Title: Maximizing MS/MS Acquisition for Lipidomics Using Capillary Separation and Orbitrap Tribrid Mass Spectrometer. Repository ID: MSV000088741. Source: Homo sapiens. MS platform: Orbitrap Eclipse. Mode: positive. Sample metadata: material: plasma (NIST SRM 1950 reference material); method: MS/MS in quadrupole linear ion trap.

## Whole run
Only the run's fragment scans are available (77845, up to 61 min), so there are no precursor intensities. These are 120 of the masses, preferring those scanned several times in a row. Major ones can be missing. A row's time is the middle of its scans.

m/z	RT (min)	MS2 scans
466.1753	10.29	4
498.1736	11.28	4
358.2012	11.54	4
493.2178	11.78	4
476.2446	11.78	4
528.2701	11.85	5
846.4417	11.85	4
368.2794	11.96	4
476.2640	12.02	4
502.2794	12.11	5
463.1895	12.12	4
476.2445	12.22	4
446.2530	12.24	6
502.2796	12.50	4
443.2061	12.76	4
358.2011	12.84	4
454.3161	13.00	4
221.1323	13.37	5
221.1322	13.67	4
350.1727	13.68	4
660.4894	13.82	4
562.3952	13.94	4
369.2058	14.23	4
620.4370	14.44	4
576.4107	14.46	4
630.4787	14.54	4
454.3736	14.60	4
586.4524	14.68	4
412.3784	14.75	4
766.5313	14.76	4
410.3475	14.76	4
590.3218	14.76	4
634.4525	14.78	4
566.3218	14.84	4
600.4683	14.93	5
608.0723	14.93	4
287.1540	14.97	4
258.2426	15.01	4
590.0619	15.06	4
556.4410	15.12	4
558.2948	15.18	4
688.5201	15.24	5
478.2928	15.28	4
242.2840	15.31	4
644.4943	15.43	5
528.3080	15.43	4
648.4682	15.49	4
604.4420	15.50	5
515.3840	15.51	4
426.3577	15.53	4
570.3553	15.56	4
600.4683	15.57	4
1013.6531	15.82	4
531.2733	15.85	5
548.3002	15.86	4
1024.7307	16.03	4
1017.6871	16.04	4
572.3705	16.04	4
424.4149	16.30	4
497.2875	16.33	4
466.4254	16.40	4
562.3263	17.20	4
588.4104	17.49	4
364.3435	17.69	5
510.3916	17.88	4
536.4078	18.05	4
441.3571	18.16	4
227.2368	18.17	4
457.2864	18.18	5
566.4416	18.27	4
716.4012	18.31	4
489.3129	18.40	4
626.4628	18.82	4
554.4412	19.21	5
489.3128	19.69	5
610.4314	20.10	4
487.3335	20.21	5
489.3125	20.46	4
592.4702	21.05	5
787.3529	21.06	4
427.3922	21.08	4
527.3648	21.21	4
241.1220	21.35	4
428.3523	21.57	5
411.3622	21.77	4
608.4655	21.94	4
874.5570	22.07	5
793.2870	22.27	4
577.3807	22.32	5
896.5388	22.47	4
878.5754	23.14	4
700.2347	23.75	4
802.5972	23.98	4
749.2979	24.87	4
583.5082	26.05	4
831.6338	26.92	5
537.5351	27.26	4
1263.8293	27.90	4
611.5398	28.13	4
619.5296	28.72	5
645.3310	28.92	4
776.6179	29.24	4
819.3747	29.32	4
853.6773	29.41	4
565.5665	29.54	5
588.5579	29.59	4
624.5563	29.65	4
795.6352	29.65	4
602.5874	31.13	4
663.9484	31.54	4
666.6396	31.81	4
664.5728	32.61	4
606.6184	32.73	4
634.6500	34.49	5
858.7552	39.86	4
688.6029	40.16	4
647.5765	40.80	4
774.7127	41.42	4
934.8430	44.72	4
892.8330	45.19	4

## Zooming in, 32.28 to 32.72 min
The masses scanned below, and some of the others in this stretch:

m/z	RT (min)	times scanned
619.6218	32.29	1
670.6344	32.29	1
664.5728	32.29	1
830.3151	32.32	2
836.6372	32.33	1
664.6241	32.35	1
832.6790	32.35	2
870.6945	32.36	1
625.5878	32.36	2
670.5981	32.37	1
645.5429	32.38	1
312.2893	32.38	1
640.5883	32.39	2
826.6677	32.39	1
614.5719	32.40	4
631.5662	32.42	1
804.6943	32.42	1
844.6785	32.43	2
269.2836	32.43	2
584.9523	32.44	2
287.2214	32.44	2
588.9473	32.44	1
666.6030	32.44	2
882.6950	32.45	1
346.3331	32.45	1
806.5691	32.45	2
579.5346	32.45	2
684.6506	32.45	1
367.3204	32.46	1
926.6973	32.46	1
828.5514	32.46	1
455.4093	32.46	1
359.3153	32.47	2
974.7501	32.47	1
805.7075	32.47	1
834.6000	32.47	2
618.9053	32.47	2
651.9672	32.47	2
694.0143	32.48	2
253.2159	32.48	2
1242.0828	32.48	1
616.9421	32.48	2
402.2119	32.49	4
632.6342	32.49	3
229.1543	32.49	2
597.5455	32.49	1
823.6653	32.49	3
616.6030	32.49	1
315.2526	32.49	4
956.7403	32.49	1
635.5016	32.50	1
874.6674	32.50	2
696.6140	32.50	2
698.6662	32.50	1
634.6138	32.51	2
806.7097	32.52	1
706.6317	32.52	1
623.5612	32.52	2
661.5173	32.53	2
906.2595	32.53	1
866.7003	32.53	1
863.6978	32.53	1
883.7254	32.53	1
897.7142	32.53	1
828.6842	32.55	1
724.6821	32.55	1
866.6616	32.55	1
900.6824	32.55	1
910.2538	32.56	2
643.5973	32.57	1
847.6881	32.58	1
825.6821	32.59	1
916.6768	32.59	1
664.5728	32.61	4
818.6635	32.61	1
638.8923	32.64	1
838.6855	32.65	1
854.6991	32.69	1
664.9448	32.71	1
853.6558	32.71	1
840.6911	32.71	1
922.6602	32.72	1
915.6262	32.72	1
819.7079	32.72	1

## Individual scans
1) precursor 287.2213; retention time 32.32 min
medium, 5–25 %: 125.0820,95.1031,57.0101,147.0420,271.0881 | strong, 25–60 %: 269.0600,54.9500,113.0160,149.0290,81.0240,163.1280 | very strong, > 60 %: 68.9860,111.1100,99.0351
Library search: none. No confident formula.

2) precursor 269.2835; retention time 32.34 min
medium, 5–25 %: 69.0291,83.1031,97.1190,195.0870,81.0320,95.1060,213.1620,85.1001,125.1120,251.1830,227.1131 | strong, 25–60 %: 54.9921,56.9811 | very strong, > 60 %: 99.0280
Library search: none. No confident formula.

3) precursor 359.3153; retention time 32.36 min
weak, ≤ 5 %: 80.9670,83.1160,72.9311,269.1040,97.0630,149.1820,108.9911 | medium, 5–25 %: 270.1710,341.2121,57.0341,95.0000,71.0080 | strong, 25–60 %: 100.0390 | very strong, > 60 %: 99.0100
Ion formula probably C21H43O4+. Some main peaks are unassigned, so the spectrum may be mixed.

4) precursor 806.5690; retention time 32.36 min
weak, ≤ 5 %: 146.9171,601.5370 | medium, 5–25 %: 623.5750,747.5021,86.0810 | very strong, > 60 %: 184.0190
Ion formula probably C46H81NO8P+. This scan alone may not settle the call. Some main peaks are unassigned, so the spectrum may be mixed.

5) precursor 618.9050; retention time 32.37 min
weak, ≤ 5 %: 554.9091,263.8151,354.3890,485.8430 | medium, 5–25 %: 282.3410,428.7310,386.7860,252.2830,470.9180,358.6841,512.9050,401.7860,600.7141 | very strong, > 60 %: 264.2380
Likely inorganic or metal-containing ion.

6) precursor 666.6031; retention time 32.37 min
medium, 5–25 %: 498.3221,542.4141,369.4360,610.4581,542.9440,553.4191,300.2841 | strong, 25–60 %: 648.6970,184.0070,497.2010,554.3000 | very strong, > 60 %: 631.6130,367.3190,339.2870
Ion formula probably C41H80NO5+. Some main peaks are unassigned, so the spectrum may be mixed.

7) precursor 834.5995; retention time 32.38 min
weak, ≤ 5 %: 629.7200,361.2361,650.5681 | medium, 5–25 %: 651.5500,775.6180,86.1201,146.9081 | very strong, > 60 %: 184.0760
Ion C48H85NO8P+, likely [M+H]+ of C48H84NO8P; structure open. Likely class: Glycerophospholipids.
Annotated peaks:
  m/z 651.5500 C47H71O+
  m/z 184.0760 C12H10NO+

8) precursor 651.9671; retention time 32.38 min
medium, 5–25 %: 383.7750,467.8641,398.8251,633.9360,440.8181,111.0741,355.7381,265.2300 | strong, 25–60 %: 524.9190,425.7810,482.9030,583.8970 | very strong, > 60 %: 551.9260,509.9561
Likely inorganic or metal-containing ion.

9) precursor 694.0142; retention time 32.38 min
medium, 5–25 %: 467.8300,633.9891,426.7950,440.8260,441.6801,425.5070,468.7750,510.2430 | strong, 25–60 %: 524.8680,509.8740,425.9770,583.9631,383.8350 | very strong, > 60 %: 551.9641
Likely inorganic or metal-containing ion.

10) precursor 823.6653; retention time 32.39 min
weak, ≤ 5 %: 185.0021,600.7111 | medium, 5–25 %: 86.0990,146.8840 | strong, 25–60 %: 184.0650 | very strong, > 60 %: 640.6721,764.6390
Probably SM 41:1;O2, C46H93N2O6P, as [M+Na]+. This scan alone may not settle the call.

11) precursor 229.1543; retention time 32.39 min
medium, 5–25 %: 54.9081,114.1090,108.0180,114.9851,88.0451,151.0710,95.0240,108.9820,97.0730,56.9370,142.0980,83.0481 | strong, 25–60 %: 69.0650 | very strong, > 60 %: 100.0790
Ion formula probably C11H21N2O3+. This scan alone may not settle the call. Some main peaks are unassigned, so the spectrum may be mixed.

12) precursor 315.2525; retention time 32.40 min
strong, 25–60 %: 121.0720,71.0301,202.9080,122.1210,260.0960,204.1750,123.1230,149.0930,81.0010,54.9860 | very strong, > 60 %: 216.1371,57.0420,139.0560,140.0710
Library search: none. No confident formula.

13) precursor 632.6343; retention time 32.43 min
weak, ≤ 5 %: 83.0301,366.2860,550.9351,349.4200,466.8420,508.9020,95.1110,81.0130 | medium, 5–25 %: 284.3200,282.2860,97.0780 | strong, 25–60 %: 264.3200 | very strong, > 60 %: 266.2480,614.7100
Ion formula probably C42H82NO2+.

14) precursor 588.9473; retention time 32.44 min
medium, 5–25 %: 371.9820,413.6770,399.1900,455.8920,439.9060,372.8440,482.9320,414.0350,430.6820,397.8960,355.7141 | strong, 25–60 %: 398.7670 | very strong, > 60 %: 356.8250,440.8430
Likely inorganic or metal-containing ion.

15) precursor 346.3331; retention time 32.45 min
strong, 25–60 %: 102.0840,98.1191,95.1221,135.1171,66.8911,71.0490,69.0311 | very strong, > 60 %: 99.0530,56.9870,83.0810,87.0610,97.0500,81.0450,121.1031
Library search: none. No confident formula.

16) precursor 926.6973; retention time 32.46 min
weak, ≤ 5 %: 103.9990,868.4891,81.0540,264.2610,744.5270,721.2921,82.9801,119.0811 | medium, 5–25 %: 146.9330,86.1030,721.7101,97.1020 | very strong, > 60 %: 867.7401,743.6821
Ion formula probably C54H98NNaO7P+. Another ion of the same compound would help confirm this. Some main peaks are unassigned, so the spectrum may be mixed.

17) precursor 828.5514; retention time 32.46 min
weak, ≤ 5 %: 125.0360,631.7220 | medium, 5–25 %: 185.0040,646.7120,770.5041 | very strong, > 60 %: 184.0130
Tentatively the lipid PC 38:6 (C46H80NO8P, [M+Na]+). Another ion of the same compound would help confirm this.
Annotated peaks:
  m/z 184.0130 C5H8NNaO3P+

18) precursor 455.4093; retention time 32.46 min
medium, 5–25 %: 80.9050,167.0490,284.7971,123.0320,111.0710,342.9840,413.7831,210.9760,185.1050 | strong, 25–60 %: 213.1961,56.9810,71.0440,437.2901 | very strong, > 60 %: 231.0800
Ion formula probably C28H55O4+.

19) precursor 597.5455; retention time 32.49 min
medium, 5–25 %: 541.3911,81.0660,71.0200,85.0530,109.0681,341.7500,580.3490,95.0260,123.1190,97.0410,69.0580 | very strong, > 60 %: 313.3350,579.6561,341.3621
Ion formula probably C37H73O5+. This scan alone may not settle the call. Some main peaks are unassigned, so the spectrum may be mixed.

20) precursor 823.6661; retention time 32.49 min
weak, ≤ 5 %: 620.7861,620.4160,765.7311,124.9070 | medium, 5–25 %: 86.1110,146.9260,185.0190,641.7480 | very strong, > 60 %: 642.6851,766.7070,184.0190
Ion formula C46H93N2NaO6P+; adduct and structure open. This scan alone may not settle the call.

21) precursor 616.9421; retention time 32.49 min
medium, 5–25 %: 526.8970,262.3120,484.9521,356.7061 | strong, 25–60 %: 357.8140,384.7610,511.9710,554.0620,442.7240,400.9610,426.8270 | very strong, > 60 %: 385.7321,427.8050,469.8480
Likely inorganic or metal-containing ion.

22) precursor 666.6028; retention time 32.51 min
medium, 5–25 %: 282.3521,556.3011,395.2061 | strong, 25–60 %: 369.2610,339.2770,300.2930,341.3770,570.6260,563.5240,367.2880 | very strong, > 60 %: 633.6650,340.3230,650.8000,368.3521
Ion formula C41H80NO5+; adduct and structure open. This scan alone may not settle the call. Some main peaks are unassigned, so the spectrum may be mixed.

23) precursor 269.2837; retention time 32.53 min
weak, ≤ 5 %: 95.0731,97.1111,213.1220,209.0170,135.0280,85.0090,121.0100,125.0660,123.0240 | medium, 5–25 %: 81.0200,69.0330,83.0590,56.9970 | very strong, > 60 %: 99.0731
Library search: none. No confident formula.

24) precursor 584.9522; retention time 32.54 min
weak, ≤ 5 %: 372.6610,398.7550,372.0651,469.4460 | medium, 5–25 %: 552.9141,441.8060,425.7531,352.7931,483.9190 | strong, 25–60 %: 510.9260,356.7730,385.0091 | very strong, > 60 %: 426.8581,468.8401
Likely inorganic or metal-containing ion.

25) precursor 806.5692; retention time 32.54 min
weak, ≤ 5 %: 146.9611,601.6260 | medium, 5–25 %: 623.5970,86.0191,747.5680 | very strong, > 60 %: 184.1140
Ion formula probably C46H81NO8P+. Some main peaks are unassigned, so the spectrum may be mixed.

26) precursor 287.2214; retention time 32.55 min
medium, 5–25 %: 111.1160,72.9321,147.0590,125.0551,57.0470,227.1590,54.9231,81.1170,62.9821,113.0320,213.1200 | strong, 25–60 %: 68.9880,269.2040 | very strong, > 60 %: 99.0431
Ion formula C16H31O4+; adduct and structure open. Some main peaks are unassigned, so the spectrum may be mixed.

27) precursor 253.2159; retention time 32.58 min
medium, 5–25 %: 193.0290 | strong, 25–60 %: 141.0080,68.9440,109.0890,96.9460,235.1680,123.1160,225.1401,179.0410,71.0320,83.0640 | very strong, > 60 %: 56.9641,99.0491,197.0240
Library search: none. No confident formula.

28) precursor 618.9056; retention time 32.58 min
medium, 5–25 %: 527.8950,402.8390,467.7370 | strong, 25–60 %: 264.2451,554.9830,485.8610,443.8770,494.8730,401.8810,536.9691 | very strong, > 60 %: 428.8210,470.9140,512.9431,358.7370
Likely inorganic or metal-containing ion.

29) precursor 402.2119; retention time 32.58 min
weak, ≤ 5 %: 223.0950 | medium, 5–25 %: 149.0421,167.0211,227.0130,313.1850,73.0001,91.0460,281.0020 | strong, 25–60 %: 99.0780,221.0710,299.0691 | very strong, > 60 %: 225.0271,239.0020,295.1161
Likely siloxane background ion. This scan alone may not settle the call.

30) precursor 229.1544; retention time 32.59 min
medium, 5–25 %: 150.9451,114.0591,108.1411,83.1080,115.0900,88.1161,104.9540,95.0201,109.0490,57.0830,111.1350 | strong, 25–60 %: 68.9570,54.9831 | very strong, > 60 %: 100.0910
Ion formula probably C11H21N2O3+. This scan alone may not settle the call. Some main peaks are unassigned, so the spectrum may be mixed.

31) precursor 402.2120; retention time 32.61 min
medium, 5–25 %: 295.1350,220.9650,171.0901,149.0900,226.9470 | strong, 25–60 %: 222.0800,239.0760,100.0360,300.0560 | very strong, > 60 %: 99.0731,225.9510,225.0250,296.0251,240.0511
Likely siloxane background ion. This scan alone may not settle the call.

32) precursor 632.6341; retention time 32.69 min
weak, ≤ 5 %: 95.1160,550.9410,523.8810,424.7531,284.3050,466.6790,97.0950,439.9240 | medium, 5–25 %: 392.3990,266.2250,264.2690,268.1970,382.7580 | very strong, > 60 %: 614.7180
Ion formula probably C42H82NO2+.

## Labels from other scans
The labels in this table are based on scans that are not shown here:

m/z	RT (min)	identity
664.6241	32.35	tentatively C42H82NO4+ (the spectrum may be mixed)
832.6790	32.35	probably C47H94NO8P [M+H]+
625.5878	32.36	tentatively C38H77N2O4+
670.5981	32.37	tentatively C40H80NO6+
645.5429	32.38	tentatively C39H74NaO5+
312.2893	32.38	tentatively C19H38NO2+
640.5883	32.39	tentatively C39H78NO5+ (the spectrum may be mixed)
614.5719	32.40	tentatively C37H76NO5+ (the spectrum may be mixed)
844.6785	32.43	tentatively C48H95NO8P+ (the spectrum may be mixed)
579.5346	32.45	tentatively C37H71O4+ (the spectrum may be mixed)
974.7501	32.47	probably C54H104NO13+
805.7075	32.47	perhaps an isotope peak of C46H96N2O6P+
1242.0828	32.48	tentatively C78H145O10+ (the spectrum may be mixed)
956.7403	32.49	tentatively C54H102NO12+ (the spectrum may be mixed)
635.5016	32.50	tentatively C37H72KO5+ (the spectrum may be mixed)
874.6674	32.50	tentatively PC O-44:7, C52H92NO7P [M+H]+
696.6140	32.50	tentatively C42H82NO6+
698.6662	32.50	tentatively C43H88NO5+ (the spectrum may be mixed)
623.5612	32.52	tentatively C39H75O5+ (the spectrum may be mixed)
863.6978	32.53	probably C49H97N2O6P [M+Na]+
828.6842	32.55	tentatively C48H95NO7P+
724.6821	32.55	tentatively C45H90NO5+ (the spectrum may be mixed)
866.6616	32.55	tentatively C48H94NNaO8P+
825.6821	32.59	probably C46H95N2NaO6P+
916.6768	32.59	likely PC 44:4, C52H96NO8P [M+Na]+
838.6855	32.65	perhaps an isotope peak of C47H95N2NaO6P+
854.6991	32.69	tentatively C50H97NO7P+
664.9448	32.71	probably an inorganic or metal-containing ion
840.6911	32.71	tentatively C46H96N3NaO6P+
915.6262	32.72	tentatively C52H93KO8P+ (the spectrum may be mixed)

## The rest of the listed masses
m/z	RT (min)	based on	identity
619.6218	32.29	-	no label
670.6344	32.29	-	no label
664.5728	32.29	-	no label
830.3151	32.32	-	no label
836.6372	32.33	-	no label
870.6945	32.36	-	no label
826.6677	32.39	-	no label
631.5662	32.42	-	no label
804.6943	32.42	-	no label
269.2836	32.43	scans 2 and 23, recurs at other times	no label (perhaps background, or a peak's tail)
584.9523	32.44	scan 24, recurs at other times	probably an inorganic or metal-containing ion (perhaps background, or a peak's tail)
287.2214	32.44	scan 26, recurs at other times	probably C16H31O4+ (the spectrum may be mixed) (perhaps background, or a peak's tail)
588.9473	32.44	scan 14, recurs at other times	probably an inorganic or metal-containing ion (perhaps background, or a peak's tail)
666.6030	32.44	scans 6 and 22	tentatively C41H80NO5+ (the spectrum may be mixed)
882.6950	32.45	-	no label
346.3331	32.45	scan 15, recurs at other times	no label (perhaps background, or a peak's tail)
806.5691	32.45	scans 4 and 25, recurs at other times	tentatively C46H81NO8P+ (the spectrum may be mixed) (perhaps background, or a peak's tail)
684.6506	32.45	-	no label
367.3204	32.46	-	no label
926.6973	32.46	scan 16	tentatively C54H98NNaO7P+ (the spectrum may be mixed)
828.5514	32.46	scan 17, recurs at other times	tentatively PC 38:6, C46H80NO8P [M+Na]+ (perhaps background, or a peak's tail)
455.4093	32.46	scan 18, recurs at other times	tentatively C28H55O4+ (perhaps background, or a peak's tail)
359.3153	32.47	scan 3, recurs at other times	tentatively C21H43O4+ (the spectrum may be mixed) (perhaps background, or a peak's tail)
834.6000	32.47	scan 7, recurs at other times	probably C48H84NO8P [M+H]+ (perhaps background, or a peak's tail)
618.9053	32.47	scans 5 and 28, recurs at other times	probably an inorganic or metal-containing ion (perhaps background, or a peak's tail)
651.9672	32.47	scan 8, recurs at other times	probably an inorganic or metal-containing ion (perhaps background, or a peak's tail)
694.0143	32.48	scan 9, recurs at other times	probably an inorganic or metal-containing ion (perhaps background, or a peak's tail)
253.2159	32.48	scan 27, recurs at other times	no label (perhaps background, or a peak's tail)
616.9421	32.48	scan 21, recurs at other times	probably an inorganic or metal-containing ion (perhaps background, or a peak's tail)
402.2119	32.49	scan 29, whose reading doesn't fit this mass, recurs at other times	no label (perhaps background, or a peak's tail)
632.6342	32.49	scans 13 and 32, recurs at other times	tentatively C42H82NO2+ (perhaps background, or a peak's tail)
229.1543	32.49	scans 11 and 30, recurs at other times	tentatively C11H21N2O3+ (the spectrum may be mixed) (perhaps background, or a peak's tail)
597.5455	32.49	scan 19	tentatively C37H73O5+ (the spectrum may be mixed)
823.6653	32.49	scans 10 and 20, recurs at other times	likely SM 41:1;O2, C46H93N2O6P [M+Na]+ (perhaps background, or a peak's tail)
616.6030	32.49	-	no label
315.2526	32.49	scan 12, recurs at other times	no label (perhaps background, or a peak's tail)
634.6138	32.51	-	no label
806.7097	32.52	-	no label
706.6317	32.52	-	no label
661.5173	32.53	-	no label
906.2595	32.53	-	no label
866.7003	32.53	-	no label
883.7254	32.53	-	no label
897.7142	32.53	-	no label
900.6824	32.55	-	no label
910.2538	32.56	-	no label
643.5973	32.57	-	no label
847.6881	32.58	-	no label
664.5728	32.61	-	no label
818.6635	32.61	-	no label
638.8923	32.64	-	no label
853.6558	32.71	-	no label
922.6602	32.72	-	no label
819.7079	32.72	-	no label